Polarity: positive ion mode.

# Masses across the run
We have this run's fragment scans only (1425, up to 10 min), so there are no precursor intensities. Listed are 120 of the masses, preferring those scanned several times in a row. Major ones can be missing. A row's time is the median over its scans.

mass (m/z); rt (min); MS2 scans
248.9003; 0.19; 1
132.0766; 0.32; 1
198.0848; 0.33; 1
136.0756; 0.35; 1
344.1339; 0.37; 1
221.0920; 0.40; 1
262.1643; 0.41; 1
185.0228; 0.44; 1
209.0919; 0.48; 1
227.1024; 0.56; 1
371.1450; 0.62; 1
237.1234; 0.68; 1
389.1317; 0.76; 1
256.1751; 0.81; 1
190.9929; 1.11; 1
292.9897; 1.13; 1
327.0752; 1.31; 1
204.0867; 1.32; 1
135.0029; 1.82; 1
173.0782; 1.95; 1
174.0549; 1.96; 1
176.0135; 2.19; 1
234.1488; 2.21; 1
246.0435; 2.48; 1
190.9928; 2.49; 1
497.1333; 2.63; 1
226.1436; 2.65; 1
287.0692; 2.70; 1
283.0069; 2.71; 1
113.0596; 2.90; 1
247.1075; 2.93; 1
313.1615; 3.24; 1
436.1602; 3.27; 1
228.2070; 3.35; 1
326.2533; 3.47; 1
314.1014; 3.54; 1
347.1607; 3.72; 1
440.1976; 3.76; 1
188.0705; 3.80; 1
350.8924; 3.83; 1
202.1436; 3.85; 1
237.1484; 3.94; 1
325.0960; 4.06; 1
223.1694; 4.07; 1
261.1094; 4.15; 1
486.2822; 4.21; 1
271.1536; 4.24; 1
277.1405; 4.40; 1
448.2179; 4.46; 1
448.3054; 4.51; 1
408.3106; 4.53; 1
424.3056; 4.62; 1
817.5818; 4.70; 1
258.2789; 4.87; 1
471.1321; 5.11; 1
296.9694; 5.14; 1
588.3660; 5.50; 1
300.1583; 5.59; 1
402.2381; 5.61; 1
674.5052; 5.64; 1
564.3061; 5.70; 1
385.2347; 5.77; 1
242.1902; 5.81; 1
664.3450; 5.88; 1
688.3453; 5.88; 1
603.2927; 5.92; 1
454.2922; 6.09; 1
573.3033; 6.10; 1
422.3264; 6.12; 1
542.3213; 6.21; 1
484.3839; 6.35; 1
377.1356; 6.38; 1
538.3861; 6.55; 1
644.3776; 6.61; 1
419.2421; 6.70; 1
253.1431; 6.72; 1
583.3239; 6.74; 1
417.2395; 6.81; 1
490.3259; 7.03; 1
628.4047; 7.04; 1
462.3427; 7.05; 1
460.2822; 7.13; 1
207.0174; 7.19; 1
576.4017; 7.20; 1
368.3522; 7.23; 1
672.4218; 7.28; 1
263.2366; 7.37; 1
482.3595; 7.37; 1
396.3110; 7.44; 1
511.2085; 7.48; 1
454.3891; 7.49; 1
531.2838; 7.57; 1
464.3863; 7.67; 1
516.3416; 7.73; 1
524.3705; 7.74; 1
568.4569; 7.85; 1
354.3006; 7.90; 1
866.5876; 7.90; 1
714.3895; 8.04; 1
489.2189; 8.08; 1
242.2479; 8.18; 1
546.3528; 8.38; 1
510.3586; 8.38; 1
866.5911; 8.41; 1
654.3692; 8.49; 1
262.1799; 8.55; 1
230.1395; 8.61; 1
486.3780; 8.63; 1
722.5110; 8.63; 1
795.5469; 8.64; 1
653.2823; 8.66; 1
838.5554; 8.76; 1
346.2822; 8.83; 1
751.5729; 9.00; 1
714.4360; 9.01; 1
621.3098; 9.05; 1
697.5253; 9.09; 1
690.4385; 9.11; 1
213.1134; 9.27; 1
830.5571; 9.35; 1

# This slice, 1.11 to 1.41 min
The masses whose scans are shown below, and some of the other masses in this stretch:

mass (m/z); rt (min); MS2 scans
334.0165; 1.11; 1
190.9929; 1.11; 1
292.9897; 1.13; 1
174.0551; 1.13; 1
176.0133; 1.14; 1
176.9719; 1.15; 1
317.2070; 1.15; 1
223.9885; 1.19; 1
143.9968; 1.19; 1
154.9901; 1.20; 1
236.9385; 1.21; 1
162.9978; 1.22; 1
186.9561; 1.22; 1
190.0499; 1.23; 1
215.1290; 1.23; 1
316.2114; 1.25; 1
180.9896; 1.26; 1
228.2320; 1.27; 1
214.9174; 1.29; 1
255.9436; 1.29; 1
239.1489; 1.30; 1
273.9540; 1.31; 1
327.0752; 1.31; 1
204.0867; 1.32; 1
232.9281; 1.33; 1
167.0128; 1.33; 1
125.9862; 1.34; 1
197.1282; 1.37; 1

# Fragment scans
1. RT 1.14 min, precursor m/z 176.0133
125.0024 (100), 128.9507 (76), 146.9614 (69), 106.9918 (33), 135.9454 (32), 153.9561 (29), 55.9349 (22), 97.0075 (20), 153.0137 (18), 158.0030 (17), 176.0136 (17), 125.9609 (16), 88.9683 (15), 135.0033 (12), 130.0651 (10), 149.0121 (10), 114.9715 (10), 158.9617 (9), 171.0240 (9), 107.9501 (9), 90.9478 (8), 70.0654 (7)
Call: Probably not a sample metabolite as such: iron adduct ion, FeC5H12O3+. This scan alone may not settle the call.

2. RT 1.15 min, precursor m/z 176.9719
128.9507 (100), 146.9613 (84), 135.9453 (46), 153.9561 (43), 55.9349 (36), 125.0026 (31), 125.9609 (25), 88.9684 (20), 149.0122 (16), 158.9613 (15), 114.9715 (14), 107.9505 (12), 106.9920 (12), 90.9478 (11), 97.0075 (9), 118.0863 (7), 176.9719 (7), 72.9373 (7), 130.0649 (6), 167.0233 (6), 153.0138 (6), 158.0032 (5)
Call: Likely inorganic or metal-containing ion.

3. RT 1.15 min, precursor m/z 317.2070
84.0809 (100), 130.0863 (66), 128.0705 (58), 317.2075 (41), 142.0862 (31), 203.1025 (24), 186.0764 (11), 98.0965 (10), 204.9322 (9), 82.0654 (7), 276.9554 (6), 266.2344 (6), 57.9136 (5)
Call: C15H29N2O5+; most likely C15H28N2O5 as [M+H]+. No structure assigned. Likely class: Carboxylic acids and derivatives.
Annotated peaks: 317.2075 = C15H29N2O5+ precursor | 203.1025 = C8H15N2O4+ (loss of C7H14O) | 186.0764 = C8H12NO4+ (loss of C7H17NO) | 142.0862 = C7H12NO2+ (loss of C8H17NO3) | 130.0863 = C6H12NO2+ (loss of C9H17NO3) | 128.0705 = C6H10NO2+ (loss of C9H19NO3) | 98.0965 = C6H12N+ | 84.0809 = C5H10N+ | 82.0654 = C5H8N+

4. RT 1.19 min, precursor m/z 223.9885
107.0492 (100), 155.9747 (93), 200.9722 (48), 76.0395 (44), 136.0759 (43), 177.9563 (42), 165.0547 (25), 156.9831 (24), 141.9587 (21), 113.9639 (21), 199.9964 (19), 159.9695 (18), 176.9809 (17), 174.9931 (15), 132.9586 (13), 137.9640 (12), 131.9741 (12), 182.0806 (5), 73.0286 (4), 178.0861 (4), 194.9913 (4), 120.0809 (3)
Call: Likely inorganic or metal-containing ion.

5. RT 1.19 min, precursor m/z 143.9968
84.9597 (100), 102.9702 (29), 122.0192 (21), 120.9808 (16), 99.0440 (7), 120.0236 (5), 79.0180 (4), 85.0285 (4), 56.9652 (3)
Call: Likely inorganic or metal-containing ion.

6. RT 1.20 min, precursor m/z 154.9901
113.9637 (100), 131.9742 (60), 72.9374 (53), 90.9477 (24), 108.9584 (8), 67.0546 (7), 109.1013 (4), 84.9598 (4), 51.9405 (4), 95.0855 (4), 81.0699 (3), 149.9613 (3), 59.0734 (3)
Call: Likely inorganic or metal-containing ion.

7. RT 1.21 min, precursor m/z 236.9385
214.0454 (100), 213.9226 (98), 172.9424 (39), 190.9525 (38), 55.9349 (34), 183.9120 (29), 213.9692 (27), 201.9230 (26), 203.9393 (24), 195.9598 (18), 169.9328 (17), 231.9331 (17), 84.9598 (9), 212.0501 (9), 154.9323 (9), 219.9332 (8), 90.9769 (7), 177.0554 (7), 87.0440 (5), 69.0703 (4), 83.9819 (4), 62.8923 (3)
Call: Likely inorganic or metal-containing ion.

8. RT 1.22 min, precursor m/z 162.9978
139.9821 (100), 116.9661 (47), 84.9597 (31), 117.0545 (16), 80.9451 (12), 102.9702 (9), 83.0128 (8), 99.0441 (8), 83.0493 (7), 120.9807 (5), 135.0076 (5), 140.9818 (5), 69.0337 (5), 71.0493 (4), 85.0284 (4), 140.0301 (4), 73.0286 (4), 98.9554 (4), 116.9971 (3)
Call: Likely inorganic or metal-containing ion. This scan alone may not settle the call.

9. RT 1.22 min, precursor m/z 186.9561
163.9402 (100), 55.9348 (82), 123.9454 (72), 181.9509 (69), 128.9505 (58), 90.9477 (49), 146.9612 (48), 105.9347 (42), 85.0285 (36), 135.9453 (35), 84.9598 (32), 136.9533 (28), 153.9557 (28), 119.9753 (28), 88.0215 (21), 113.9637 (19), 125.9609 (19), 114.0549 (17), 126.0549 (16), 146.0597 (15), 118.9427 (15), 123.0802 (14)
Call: Likely inorganic or metal-containing ion.

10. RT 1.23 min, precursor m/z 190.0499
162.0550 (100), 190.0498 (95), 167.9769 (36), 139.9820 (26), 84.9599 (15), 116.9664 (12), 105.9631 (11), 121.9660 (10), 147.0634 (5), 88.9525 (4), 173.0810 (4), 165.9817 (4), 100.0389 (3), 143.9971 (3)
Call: [M+H]+ of C10H7NO3, probably Kynurenic acid, O=C(O)c1cc(=O)c2ccccc2[nH]1. Likely class: Quinolines and derivatives.
Annotated peaks: 190.0498 = C10H8NO3+ precursor | 162.0550 = C9H8NO2+ (loss of CO)
Possible structures for C10H7NO3 [M+H]+ (probability): 83% Kynurenic acid, O=C(O)c1cc(=O)c2ccccc2[nH]1 | 17% something else

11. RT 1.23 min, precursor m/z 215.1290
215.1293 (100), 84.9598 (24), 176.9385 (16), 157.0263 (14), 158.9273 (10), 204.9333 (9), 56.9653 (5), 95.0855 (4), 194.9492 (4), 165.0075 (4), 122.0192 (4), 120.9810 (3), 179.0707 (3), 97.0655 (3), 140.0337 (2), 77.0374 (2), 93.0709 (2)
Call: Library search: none. No formula scored well. Fragments with one fitting formula: 95.0855 C7H11+.

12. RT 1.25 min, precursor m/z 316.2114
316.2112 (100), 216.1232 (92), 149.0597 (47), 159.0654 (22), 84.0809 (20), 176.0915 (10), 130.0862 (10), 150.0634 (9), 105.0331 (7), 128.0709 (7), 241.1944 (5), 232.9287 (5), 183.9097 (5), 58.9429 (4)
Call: Tentatively COC(=O)CCC(=O)OCCN1C(C)(C)CC(O)CC1(C)C or a related isomer (C16H29NO5, [M+H]+).
Annotated peaks: 316.2112 = C16H30NO5+ precursor | 216.1232 = C10H18NO4+ (loss of C6H12O) | 176.0915 = C7H14NO4+ (loss of C9H16O) | 159.0654 = C7H11O4+ (loss of C9H19NO) | 149.0597 = C9H9O2+ | 130.0862 = C6H12NO2+ (loss of C10H18O3) | 128.0709 = C6H10NO2+ (loss of C10H20O3) | 105.0331 = C7H5O+ | 84.0809 = C5H10N+
Possible structures for C16H29NO5 [M+H]+ (probability): 41% COC(=O)CCC(=O)OCCN1C(C)(C)CC(O)CC1(C)C | 7% C=C(CC(=O)OC)OOCCN1C(C)(C)CC(O)CC1(C)C | 5% COC(=O)CCC(=O)OCCN1C(C)(C)CCC(O)C1(C)C | 47% something else

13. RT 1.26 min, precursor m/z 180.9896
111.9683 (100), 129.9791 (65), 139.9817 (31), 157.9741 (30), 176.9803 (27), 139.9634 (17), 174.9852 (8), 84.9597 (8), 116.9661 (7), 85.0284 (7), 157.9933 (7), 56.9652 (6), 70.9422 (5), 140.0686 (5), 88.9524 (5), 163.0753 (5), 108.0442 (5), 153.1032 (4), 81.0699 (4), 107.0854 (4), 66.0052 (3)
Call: Likely inorganic or metal-containing ion.

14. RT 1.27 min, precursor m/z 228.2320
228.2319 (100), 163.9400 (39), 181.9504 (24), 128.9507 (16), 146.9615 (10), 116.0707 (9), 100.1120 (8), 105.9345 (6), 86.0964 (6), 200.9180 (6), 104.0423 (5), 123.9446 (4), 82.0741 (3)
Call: Likely inorganic or metal-containing ion.

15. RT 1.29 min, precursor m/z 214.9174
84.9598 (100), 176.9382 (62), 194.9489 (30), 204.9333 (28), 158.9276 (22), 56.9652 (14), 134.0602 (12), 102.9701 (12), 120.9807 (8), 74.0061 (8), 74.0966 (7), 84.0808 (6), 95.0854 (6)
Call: Likely inorganic or metal-containing ion.

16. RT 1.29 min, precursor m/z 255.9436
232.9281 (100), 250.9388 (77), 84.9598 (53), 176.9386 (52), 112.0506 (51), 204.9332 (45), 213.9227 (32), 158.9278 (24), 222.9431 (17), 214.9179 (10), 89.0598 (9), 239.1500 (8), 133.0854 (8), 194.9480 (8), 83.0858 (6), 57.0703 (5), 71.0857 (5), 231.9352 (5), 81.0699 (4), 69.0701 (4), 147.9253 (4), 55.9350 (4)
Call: Likely inorganic or metal-containing ion.

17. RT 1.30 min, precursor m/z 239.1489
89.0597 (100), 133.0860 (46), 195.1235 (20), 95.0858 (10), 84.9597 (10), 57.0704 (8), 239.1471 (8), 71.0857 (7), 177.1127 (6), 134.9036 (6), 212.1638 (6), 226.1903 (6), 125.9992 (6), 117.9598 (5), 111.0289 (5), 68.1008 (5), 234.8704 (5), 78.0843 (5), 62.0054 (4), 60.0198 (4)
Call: [M+H]+ of C10H22O6, probably pentaethylene glycol, OCCOCCOCCOCCOCCO. Likely class: Organooxygen compounds.
Annotated peaks: 239.1471 = C10H23O6+ precursor | 195.1235 = C8H19O5+ (loss of C2H4O) | 177.1127 = C8H17O4+ (loss of C2H6O2) | 133.0860 = C6H13O3+ (loss of C4H10O3) | 111.0289 = C2H7O5+ (loss of C8H16O) | 95.0858 = C7H11+ | 89.0597 = C4H9O2+ (loss of C6H14O4) | 71.0857 = C5H11+ (loss of C5H12O6) | 57.0704 = C4H9+ (loss of C6H14O6)
Possible structures for C10H22O6 [M+H]+ (probability): 73% pentaethylene glycol, OCCOCCOCCOCCOCCO | 27% something else

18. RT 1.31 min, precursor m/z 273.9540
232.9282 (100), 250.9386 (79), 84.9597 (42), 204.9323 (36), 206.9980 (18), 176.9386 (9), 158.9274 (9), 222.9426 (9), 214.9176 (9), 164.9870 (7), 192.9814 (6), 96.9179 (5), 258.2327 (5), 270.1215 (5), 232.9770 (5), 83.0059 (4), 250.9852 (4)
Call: Likely inorganic or metal-containing ion.

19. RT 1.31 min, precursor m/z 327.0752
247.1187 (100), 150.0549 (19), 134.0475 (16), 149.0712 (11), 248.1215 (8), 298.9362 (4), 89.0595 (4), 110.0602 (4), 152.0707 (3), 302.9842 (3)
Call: Ion formula probably C12H15N4O5S+.
Annotated peaks: 247.1187 = C12H15N4O2+ (loss of SO3) | 150.0549 = C8H8NO2+ (loss of C4H7N3O3S) | 149.0712 = C8H9N2O+ (loss of C4H6N2O4S) | 134.0475 = C7H6N2O+•

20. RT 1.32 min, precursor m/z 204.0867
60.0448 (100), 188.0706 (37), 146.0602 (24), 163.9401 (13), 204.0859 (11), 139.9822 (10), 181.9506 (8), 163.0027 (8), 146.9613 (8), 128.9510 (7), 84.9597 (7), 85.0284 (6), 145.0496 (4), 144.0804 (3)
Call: Tentatively N-acetylglucosamine, CC(=O)NC1C(O)OC(CO)C(O)C1O or a related isomer (C8H15NO6, [M+H-H2O]+). Likely class: Organooxygen compounds. This scan alone may not settle the call.
Annotated peaks: 204.0859 = C8H14NO5+ precursor | 85.0284 = C4H5O2+ (loss of C4H9NO3) | 60.0448 = C2H6NO+ (loss of C6H8O4)
Possible structures for C8H15NO6 [M+H-H2O]+ (probability): 38% N-acetylglucosamine, CC(=O)NC1C(O)OC(CO)C(O)C1O | 4% N-Acetyl-D-Mannosamine, CC(=O)NC(C=O)C(O)C(O)C(O)CO | 3% CC(=O)NC1C(O)C(O)OC(CO)C1O | 55% something else

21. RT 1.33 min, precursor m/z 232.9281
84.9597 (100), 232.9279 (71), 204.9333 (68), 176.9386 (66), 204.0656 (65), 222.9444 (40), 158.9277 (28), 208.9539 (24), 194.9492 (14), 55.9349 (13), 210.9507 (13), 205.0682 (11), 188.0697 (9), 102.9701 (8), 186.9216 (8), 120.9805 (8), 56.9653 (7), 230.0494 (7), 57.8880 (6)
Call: Likely inorganic or metal-containing ion.

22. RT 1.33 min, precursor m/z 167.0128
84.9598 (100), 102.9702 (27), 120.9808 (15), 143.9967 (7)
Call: Likely inorganic or metal-containing ion.

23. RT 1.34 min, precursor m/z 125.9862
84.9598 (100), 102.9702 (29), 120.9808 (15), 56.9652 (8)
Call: Probably not a sample metabolite as such: calcium adduct ion, CaC3H4NO2+.

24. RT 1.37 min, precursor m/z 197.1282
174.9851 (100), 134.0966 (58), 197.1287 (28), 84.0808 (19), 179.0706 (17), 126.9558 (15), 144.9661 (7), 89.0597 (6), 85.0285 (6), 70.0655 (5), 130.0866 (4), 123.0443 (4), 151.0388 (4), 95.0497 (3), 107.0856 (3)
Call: Ion formula probably C10H17N2O2+. Some main peaks are unassigned, so the spectrum may be mixed.

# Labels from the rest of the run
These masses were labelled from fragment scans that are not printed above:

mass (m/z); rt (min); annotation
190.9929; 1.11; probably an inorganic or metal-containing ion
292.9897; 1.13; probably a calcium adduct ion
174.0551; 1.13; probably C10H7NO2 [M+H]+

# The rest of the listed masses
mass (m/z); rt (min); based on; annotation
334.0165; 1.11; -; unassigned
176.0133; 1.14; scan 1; probably an iron adduct ion
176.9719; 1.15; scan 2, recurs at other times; probably an inorganic or metal-containing ion (perhaps background, or a peak's tail)
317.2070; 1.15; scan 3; probably C15H28N2O5 [M+H]+
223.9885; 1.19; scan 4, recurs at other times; probably an inorganic or metal-containing ion (perhaps background, or a peak's tail)
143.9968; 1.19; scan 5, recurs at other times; probably an inorganic or metal-containing ion (perhaps background, or a peak's tail)
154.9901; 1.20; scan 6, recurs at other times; probably an inorganic or metal-containing ion (perhaps background, or a peak's tail)
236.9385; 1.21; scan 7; probably an inorganic or metal-containing ion
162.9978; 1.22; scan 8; probably an inorganic or metal-containing ion
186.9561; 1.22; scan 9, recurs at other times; probably an inorganic or metal-containing ion (perhaps background, or a peak's tail)
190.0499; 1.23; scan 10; likely Kynurenic acid, C10H7NO3 [M+H]+
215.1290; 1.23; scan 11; unassigned
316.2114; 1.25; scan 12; tentatively COC(=O)CCC(=O)OCCN1C(C)(C)CC(O)CC1(C)C or an isomer, C16H29NO5 [M+H]+, usually a lab contaminant
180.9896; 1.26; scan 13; probably an inorganic or metal-containing ion
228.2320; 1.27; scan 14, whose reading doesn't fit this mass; unassigned
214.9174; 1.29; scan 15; probably an inorganic or metal-containing ion
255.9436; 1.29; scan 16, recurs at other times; probably an inorganic or metal-containing ion (perhaps background, or a peak's tail)
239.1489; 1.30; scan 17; likely pentaethylene glycol, C10H22O6 [M+H]+, usually a lab contaminant
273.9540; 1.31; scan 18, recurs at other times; probably an inorganic or metal-containing ion (perhaps background, or a peak's tail)
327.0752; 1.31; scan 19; tentatively C12H15N4O5S+
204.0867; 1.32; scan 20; tentatively N-acetylglucosamine or an isomer, C8H15NO6 [M+H-H2O]+
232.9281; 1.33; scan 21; probably an inorganic or metal-containing ion
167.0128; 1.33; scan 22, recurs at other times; probably an inorganic or metal-containing ion (perhaps background, or a peak's tail)
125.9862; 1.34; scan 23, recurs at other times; probably a calcium adduct ion (perhaps background, or a peak's tail)
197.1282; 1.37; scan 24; tentatively C10H17N2O2+ (the spectrum may be mixed)